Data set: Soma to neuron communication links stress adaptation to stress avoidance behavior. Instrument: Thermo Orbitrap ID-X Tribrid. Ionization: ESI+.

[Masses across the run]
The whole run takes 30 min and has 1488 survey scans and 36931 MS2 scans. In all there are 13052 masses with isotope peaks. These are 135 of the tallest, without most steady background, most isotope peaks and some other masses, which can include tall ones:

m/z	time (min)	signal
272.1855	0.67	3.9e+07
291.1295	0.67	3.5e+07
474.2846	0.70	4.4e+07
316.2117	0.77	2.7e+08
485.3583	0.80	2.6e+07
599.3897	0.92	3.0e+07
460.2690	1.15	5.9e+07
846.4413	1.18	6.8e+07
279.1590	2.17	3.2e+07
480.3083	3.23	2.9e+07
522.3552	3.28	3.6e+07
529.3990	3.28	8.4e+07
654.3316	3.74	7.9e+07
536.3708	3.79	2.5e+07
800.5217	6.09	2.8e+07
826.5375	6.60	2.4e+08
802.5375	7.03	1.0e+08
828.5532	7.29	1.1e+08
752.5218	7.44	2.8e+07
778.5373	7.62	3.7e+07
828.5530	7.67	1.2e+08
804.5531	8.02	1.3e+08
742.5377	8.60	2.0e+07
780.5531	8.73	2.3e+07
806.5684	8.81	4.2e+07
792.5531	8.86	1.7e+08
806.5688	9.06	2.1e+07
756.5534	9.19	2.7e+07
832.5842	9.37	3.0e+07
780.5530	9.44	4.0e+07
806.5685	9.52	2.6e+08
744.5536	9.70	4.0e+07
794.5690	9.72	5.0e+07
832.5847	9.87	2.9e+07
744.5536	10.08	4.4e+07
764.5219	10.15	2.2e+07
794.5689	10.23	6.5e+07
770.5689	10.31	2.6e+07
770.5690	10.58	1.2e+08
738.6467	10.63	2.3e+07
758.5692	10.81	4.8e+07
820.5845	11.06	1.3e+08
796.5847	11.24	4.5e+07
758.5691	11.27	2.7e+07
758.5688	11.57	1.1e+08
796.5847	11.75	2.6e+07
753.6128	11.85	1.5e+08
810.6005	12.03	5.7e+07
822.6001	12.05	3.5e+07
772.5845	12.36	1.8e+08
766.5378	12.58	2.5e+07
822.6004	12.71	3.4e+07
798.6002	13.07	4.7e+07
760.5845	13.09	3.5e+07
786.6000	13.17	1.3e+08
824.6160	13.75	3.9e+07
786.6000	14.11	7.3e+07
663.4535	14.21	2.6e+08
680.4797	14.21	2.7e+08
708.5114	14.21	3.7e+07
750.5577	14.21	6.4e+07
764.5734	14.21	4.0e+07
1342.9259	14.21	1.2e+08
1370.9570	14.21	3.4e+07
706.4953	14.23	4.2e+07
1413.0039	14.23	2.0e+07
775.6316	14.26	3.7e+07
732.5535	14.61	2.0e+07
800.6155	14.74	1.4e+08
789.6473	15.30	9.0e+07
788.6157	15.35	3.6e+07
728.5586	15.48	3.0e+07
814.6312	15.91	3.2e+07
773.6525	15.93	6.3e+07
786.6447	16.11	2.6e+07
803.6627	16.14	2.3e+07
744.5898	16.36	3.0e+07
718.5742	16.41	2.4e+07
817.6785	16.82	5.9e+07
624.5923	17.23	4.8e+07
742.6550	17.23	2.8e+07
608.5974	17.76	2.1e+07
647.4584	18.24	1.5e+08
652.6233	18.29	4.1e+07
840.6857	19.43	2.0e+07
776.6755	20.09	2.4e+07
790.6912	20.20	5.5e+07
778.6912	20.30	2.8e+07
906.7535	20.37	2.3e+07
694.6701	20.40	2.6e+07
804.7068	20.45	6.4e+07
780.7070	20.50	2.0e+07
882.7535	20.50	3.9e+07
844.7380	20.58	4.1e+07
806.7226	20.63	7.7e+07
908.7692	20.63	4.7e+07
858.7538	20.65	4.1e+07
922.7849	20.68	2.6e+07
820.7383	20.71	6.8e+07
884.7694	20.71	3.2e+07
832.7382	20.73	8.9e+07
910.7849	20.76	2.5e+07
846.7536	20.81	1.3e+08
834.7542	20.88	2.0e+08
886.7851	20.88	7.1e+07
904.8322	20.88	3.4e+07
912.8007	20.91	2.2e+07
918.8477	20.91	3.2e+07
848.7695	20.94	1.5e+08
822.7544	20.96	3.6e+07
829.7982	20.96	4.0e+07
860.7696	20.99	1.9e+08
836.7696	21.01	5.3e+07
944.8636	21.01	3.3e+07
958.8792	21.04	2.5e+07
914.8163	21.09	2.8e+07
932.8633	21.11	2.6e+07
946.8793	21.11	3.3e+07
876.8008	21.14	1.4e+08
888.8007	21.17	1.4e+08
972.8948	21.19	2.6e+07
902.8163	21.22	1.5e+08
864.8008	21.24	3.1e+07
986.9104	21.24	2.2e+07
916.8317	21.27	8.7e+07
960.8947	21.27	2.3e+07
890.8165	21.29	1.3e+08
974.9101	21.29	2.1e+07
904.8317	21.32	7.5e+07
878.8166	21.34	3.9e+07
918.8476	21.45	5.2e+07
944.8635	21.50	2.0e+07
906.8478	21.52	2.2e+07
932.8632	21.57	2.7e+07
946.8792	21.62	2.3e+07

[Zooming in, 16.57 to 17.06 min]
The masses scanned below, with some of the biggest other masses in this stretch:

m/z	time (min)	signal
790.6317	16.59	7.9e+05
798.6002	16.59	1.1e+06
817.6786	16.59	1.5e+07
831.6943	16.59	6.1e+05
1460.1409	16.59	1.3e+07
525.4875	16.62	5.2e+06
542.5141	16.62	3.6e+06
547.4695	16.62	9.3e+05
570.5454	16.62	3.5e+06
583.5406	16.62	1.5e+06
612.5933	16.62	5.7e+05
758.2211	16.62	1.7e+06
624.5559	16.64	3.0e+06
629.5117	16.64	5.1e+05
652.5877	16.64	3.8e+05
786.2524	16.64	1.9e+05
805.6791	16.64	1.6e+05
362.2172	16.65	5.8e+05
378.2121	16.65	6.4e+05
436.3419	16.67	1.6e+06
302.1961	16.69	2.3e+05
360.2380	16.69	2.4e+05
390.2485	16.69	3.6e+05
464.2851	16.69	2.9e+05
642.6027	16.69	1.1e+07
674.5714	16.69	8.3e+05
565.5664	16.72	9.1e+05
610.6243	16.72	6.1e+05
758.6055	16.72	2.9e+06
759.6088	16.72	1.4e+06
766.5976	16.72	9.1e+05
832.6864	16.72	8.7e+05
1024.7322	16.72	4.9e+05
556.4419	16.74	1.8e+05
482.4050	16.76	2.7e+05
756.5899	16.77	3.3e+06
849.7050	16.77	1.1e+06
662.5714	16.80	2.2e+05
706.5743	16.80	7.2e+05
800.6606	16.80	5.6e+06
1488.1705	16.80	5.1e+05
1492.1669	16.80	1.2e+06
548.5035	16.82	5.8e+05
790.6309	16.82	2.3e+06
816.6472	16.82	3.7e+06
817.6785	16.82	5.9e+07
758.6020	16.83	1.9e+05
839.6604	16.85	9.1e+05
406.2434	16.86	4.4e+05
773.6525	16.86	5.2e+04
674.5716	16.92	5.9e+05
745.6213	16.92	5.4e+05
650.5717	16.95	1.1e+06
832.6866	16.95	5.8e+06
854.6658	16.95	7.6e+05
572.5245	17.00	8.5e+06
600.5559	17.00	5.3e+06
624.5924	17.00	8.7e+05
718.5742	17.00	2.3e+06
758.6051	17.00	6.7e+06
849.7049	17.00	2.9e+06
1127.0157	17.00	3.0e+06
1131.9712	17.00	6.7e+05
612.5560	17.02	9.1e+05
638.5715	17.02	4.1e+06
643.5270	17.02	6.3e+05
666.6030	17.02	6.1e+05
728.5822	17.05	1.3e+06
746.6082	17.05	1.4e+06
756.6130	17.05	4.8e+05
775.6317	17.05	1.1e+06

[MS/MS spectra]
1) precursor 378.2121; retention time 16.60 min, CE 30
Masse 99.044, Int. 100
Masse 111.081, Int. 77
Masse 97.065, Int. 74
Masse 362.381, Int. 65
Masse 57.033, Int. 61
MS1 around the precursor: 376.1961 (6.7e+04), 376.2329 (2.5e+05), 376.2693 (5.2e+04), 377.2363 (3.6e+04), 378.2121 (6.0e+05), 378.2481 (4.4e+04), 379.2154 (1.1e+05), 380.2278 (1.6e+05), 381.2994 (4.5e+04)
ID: Best ion formula, uncertain: C17H32NO8+.

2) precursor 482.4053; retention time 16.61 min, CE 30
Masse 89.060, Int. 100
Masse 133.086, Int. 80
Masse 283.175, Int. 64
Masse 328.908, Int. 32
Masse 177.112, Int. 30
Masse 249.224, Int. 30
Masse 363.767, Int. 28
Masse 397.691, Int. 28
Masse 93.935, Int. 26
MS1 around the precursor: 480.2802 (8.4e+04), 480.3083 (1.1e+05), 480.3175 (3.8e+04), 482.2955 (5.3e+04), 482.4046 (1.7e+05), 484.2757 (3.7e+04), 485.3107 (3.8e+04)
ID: [M+NH4]+ of C25H52O7; a weak lead is CCCCCCCCCCCCCOCCOCCOCCOCCOCCOCCO or something close to it.
Possible structures for C25H52O7 [M+NH4]+ (probability):
  CCCCCCCCCCCCCOCCOCCOCCOCCOCCOCCO, p=43%
  none of these, p=57%

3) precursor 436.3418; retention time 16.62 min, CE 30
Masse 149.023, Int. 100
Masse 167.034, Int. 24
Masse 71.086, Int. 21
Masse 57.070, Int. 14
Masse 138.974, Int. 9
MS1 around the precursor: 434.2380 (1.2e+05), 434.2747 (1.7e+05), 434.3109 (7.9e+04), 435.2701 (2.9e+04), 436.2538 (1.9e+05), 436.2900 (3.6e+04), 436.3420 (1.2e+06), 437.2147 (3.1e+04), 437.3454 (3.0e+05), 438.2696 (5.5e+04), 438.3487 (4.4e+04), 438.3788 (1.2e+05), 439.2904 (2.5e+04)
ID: Assigned ions: 167.034 C8H7O4+, 149.023 C8H5O3+. Likely formula C26H42O4 ([M+NH4]+, ion C26H46NO4+).
Possible structures for C26H42O4 [M+NH4]+ (probability):
  Dinonyl phthalate, CCCCCCCCCOC(=O)c1ccccc1C(=O)OCCCCCCCCC, p=11%
  Octyl decyl phthalate, CCCCCCCCCCOC(=O)c1ccccc1C(=O)OCCCCCCCC, p=5%
  1-O-heptyl 2-O-undecyl benzene-1,2-dicarboxylate, CCCCCCCCCCCOC(=O)c1ccccc1C(=O)OCCCCCCC, p=4%
  bis(2-ethylheptyl) benzene-1,2-dicarboxylate, CCCCCC(CC)COC(=O)c1ccccc1C(=O)OCC(CC)CCCCC, p=3%
  none of these, p=77%

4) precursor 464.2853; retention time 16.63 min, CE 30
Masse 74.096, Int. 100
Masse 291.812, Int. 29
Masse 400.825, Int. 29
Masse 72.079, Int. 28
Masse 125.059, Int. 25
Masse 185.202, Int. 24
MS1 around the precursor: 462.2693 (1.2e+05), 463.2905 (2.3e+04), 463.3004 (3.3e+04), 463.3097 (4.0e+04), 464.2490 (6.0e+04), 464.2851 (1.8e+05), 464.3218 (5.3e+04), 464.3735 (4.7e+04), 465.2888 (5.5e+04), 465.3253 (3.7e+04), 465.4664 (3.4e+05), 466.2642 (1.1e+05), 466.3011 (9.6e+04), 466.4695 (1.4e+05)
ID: Best ion formula, uncertain: C22H42NO9+. This ion alone may not settle the call.

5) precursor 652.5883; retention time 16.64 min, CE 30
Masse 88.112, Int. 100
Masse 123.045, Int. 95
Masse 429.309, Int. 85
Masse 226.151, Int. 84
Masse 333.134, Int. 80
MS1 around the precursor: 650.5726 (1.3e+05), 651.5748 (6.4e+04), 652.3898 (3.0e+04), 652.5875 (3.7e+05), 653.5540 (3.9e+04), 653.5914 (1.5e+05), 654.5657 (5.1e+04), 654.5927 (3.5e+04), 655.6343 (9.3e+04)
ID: Best ion formula, uncertain: C40H78NO5+. A better scan would help confirm this.

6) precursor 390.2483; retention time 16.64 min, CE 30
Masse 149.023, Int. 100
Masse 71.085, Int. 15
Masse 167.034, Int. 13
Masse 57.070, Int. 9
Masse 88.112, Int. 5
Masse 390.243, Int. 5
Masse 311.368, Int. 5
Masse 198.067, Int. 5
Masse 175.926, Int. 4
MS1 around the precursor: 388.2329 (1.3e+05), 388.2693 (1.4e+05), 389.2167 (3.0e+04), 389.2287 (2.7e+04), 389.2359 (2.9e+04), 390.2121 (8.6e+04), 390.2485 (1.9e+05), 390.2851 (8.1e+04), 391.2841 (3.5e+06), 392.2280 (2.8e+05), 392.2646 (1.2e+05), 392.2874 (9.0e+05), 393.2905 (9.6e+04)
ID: Small ions: 88.112 C5H14N+, 71.085 C5H11+, 57.070 C4H9+. No formula scored well. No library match.

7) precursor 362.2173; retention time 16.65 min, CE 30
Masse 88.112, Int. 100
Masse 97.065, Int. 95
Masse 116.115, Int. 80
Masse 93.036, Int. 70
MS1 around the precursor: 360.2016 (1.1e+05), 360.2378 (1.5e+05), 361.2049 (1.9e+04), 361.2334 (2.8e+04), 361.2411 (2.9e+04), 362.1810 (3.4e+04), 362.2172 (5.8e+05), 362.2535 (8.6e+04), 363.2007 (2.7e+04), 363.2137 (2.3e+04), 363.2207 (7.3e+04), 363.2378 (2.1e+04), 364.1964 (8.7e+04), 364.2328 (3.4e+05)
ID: Best ion formula, uncertain: C17H32NO7+. A better scan would help confirm this.

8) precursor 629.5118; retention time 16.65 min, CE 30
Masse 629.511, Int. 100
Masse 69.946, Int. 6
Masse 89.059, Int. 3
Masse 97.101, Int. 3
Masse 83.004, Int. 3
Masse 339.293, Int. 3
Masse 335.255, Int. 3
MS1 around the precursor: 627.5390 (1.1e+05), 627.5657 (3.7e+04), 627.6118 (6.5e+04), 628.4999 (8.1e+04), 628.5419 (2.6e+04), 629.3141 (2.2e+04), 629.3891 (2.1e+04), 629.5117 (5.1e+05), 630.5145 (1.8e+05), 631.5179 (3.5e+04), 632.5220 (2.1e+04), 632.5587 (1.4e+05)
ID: Composition C38H70NaO5+; not identified further. This ion alone may not settle the call.

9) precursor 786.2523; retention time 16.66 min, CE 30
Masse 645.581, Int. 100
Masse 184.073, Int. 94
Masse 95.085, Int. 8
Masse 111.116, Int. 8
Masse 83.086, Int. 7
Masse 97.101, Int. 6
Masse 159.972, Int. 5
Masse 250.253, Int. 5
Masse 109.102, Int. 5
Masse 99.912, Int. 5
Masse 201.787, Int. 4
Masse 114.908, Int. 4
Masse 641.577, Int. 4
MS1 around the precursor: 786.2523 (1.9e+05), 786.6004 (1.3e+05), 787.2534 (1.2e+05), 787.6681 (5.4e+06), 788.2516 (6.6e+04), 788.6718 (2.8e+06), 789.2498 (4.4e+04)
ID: Small ions: 111.116 C8H15+, 97.101 C7H13+, 95.085 C7H11+, 83.086 C6H11+. No formula scored well. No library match.

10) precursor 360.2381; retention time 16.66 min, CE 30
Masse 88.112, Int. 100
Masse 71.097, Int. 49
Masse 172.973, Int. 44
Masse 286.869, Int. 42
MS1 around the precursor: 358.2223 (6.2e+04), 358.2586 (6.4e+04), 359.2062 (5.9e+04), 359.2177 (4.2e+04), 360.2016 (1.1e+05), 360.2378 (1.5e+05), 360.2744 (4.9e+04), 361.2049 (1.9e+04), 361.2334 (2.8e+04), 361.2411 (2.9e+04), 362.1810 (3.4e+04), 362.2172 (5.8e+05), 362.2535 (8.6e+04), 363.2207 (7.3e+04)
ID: Best ion formula, uncertain: C18H34NO6+. A better scan would help confirm this. Much of the strong signal is not assigned to this ion. The spectrum may be mixed.

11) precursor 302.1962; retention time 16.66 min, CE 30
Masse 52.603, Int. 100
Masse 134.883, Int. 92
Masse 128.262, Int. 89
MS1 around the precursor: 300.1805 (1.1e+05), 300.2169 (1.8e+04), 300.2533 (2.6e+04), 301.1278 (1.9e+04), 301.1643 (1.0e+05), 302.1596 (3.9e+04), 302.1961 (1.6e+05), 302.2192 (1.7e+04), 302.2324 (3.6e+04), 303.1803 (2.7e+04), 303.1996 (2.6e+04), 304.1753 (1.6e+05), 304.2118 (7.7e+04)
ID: Best ion formula, uncertain: C15H28NO5+. A better scan would help confirm this. Much of the strong signal is not assigned to this ion.

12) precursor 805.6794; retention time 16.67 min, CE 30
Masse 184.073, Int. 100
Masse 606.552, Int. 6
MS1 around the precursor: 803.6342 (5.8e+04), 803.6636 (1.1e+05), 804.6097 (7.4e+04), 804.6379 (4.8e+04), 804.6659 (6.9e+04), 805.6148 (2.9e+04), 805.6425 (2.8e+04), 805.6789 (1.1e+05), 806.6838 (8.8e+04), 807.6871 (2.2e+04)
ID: Likely the lipid PC O-37:1 (C45H90NO7P, [M+NH4]+).

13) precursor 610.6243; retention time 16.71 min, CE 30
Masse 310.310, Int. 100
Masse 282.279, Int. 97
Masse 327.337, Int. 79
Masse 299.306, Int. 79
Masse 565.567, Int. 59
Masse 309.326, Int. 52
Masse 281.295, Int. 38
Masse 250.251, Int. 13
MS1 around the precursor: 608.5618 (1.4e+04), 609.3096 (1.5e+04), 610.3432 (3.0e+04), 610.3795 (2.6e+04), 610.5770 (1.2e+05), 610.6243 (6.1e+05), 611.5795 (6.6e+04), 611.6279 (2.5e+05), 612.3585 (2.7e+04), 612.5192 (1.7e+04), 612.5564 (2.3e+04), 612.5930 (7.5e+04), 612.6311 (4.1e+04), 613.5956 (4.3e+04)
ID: Assigned ions: 327.337 C20H43N2O+, 310.310 C20H40NO+, 282.279 C18H36NO+. Level 4: C38H79N3O2 | [M+H]+.

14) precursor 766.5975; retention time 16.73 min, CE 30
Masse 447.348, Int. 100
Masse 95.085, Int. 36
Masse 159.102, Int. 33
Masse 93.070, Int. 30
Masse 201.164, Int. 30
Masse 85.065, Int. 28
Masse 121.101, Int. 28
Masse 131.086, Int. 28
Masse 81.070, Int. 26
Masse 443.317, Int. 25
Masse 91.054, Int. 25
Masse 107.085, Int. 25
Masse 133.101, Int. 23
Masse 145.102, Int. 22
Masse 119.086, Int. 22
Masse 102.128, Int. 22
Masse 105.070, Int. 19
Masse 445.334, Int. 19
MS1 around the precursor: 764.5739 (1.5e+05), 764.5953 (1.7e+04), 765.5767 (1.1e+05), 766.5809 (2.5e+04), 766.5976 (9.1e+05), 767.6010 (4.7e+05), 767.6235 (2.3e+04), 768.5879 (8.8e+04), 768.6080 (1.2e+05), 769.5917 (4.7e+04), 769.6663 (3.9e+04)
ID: Assigned ions: 201.164 C15H21+, 159.102 C8H15O3+, 121.101 C9H13+, 95.085 C7H11+, 93.070 C7H9+, 85.065 C5H9O+. Composition C48H80NO6+; not identified further.

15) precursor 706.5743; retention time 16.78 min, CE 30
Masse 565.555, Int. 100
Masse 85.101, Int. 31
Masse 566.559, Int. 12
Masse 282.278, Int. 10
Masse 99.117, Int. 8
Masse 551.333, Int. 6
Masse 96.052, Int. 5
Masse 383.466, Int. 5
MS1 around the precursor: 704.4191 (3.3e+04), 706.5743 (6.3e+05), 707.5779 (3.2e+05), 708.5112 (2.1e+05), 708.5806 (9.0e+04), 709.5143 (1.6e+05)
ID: Fragments: 565.555 C37H73O3+, 85.101 C6H13+. Composition C39H81NO7P+; not identified further.

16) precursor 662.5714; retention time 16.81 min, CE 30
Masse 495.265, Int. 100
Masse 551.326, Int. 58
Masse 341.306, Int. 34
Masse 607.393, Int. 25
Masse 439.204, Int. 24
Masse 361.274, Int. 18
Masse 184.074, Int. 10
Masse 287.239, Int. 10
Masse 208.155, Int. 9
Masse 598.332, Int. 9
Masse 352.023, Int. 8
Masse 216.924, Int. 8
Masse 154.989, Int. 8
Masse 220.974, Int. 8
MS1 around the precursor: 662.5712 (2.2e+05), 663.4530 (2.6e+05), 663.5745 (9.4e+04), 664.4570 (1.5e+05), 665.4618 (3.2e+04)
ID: Composition C41H76NO5+; not identified further. Much of the strong signal is not assigned to this ion.

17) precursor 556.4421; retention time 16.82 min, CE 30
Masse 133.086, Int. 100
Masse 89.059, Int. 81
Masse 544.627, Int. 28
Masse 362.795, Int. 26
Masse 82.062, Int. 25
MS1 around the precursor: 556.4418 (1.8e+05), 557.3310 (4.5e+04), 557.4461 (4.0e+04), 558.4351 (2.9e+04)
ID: Assigned product ions: 133.086 C6H13O3+, 89.059 C4H9O2+. Likely formula C28H58O9 ([M+NH4]+, ion C28H62NO9+).
Possible structures for C28H58O9 [M+NH4]+ (probability):
  Octaethylene glycol monododecyl ether, CCCCCCCCCCCCOCCOCCOCCOCCOCCOCCOCCOCCO, p=30%
  CCCCCCOCCOCCOCCOCCOCCOCCOCCOCCOCCCCCC, p=5%
  CCCCCCCOCCOCCOCCOCCOCCOCCOCCOCCOCCCCC, p=4%
  none of these, p=61%

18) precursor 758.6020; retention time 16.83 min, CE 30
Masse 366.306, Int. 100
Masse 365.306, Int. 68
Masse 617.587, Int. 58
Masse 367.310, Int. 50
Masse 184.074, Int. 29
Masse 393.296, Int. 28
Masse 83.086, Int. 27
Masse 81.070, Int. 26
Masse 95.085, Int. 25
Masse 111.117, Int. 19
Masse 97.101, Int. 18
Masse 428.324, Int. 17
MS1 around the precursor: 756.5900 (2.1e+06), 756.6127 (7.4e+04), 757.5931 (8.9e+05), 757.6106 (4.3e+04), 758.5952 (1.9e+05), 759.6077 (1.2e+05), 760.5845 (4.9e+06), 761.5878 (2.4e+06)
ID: Small ions: 111.117 C8H15+, 97.101 C7H13+, 95.085 C7H11+, 83.086 C6H11+, 81.070 C6H9+. No formula scored well. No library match.

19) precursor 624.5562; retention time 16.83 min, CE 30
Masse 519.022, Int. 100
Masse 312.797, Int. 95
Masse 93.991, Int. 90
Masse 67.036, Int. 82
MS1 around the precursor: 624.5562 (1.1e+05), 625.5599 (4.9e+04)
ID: Best ion formula, uncertain: C38H74NO5+. A better scan would help confirm this. Much of the strong signal is not assigned to this ion.

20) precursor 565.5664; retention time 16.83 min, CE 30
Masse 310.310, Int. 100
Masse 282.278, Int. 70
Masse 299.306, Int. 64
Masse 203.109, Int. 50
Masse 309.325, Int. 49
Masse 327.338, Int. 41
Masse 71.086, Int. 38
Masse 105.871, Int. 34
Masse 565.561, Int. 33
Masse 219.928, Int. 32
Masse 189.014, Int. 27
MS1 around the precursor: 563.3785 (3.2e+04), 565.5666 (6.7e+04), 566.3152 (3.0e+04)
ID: Appears at about the same time as scan 13, whose fragments include this mass, so it may be a piece broken off in the ion source. Going by this scan only: Likely formula C36H72N2O2 ([M+H]+, ion C36H73N2O2+).
Possible structures for C36H72N2O2 [M+H]+ (probability):
  N-[2-(hexadecanoylamino)ethyl]octadecanamide, CCCCCCCCCCCCCCCCCC(=O)NCCNC(=O)CCCCCCCCCCCCCCC, p=43%
  N-[4-(hexadecanoylamino)butyl]hexadecanamide, CCCCCCCCCCCCCCCC(=O)NCCCCNC(=O)CCCCCCCCCCCCCCC, p=22%
  none of these, p=35%

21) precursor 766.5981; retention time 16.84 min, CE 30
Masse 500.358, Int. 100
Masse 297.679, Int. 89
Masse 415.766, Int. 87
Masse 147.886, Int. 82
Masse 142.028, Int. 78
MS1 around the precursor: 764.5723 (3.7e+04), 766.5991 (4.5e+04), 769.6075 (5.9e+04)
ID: Composition C48H80NO6+; not identified further. A better scan would help confirm this. Much of the strong signal is not assigned to this ion.

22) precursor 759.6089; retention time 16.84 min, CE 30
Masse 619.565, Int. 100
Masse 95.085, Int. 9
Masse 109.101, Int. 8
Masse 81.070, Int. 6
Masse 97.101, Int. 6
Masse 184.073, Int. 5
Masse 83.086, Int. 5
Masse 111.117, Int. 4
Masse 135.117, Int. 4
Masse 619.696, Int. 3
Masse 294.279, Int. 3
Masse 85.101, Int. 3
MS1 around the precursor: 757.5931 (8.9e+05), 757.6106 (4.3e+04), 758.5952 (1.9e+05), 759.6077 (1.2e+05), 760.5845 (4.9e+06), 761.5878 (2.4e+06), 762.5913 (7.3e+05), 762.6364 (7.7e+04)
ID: Best ion formula, uncertain: C43H85NO7P+. What was isolated is the M+1 isotope of that ion.

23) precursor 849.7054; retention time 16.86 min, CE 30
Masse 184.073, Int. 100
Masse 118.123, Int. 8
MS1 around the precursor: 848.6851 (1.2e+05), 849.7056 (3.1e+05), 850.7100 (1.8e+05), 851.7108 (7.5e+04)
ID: Likely the lipid PC 39:0 (C47H94NO8P, [M+NH4]+).

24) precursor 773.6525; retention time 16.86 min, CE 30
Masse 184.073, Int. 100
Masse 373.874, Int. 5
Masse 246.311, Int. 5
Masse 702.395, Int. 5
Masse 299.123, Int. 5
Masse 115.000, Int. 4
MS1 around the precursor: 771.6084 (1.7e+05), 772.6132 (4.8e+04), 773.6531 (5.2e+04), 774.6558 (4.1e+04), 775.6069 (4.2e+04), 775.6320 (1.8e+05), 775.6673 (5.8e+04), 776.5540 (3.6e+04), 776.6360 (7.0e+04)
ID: SM 39:1;O2, C44H89N2O6P, [M+H]+; sphingomyelin by its class-specific fragments.

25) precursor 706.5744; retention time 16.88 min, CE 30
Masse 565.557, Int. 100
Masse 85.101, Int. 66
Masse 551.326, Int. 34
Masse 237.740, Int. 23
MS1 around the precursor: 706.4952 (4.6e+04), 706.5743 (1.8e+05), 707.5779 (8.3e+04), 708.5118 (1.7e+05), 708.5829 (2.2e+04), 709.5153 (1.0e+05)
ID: Composition C39H81NO7P+; not identified further.

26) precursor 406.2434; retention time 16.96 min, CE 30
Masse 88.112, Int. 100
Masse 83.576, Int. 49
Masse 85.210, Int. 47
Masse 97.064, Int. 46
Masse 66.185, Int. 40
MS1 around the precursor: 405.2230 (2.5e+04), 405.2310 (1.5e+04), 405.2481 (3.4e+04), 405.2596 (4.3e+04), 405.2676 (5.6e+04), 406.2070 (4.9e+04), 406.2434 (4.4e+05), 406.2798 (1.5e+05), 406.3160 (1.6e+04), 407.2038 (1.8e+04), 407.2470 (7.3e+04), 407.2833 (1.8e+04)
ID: Best ion formula, uncertain: C19H36NO8+. A better scan would help confirm this.

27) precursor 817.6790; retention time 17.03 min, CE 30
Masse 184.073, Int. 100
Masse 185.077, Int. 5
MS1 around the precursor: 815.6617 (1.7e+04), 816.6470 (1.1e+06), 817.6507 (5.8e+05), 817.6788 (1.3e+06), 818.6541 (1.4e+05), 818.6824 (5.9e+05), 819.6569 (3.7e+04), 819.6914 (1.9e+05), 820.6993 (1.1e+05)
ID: Likely the lipid SM 41:1;O3 (C46H93N2O7P, [M+H]+). This ion alone may not settle the call.

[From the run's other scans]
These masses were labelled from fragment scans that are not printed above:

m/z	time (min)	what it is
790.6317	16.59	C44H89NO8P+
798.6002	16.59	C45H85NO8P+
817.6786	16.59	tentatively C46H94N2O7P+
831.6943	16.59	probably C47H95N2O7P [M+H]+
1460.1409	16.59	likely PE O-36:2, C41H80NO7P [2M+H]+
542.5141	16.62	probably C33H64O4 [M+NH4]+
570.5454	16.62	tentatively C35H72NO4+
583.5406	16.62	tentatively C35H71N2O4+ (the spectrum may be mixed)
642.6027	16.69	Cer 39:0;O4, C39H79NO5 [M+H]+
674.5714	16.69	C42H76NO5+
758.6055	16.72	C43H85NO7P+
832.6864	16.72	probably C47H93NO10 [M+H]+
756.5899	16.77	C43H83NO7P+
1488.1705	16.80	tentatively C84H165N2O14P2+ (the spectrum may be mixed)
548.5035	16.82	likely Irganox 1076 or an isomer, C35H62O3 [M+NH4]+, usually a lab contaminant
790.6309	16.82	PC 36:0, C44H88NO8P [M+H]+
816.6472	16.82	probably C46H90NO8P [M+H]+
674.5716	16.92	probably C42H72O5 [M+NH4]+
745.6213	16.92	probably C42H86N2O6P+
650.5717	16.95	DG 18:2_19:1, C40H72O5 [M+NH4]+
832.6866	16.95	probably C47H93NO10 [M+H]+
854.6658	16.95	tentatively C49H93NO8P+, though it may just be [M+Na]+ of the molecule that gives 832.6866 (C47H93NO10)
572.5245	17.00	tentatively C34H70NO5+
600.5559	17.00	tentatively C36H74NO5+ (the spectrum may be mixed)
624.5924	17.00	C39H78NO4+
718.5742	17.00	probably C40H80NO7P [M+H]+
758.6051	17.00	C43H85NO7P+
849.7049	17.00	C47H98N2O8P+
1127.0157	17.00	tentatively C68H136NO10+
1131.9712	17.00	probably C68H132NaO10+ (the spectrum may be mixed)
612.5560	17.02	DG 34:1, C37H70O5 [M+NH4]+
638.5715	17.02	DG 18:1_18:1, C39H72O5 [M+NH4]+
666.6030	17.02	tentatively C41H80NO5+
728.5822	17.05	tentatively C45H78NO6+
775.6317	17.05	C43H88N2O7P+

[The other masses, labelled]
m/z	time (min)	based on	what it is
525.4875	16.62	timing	probably [M+H]+ of the molecule that gives 542.5141 (C33H64O4)
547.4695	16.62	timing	probably [M+Na]+ of the molecule that gives 542.5141 (C33H64O4)
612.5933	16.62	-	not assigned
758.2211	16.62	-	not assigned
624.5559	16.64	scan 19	tentatively C38H74NO5+ (the spectrum may be mixed)
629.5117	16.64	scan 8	probably C38H70NaO5+
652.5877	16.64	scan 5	tentatively C40H78NO5+
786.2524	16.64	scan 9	not assigned
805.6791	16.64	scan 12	likely PC O-37:1, C45H90NO7P [M+NH4]+
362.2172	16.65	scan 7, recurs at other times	tentatively C17H32NO7+ (perhaps background, or a peak's tail)
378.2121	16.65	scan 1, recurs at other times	tentatively C17H32NO8+ (perhaps background, or a peak's tail)
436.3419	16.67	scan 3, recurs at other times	probably C26H42O4 [M+NH4]+ (perhaps background, or a peak's tail)
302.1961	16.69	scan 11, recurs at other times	tentatively C15H28NO5+ (the spectrum may be mixed) (perhaps background, or a peak's tail)
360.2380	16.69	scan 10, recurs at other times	tentatively C18H34NO6+ (the spectrum may be mixed) (perhaps background, or a peak's tail)
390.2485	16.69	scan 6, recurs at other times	not assigned (perhaps background, or a peak's tail)
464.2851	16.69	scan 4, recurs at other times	tentatively C22H42NO9+ (perhaps background, or a peak's tail)
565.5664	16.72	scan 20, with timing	C36H73N2O2+, probably an in-source fragment of the molecule that gives 610.6243 (C38H79N3O2)
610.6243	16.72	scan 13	probably C38H79N3O2 [M+H]+
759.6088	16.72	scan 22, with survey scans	probably an isotope peak of 758.6055
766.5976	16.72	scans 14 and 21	C48H80NO6+
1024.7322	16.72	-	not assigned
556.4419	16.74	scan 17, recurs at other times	probably C28H58O9 [M+NH4]+ (perhaps background, or a peak's tail)
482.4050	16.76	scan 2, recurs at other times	tentatively CCCCCCCCCCCCCOCCOCCOCCOCCOCCOCCO or an isomer, C25H52O7 [M+NH4]+, usually a lab contaminant (perhaps background, or a peak's tail)
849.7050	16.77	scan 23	likely PC 39:0, C47H94NO8P [M+NH4]+
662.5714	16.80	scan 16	probably C41H76NO5+ (the spectrum may be mixed)
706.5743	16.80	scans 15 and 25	C39H81NO7P+
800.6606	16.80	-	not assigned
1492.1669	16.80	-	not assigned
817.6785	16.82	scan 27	likely SM 41:1;O3, C46H93N2O7P [M+H]+
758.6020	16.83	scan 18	not assigned
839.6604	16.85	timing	probably [M+Na]+ of the molecule that gives 817.6785 (likely SM 41:1;O3)
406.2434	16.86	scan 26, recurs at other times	tentatively C19H36NO8+ (perhaps background, or a peak's tail)
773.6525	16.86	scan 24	SM 39:1;O2, C44H89N2O6P [M+H]+
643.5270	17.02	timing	probably [M+Na]+ of the molecule that gives 638.5715 (DG 18:1_18:1)
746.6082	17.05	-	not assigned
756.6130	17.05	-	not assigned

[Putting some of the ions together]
- At 16.62 min, 3 masses probably come from one molecule, C33H64O4: 542.5141 [M+NH4]+, 525.4875 [M+H]+ and 547.4695 [M+Na]+.
- At 16.72 min, 2 masses probably come from one molecule, C38H79N3O2: 610.6243 [M+H]+ and 565.5664 fragment.
- At 16.82 min, 2 masses probably come from one molecule, likely SM 41:1;O3 (C46H93N2O7P): 817.6785 [M+H]+ and 839.6604 [M+Na]+.
- At 17.02 min, 2 masses probably come from one molecule, DG 18:1_18:1 (C39H72O5): 638.5715 [M+NH4]+ and 643.5270 [M+Na]+.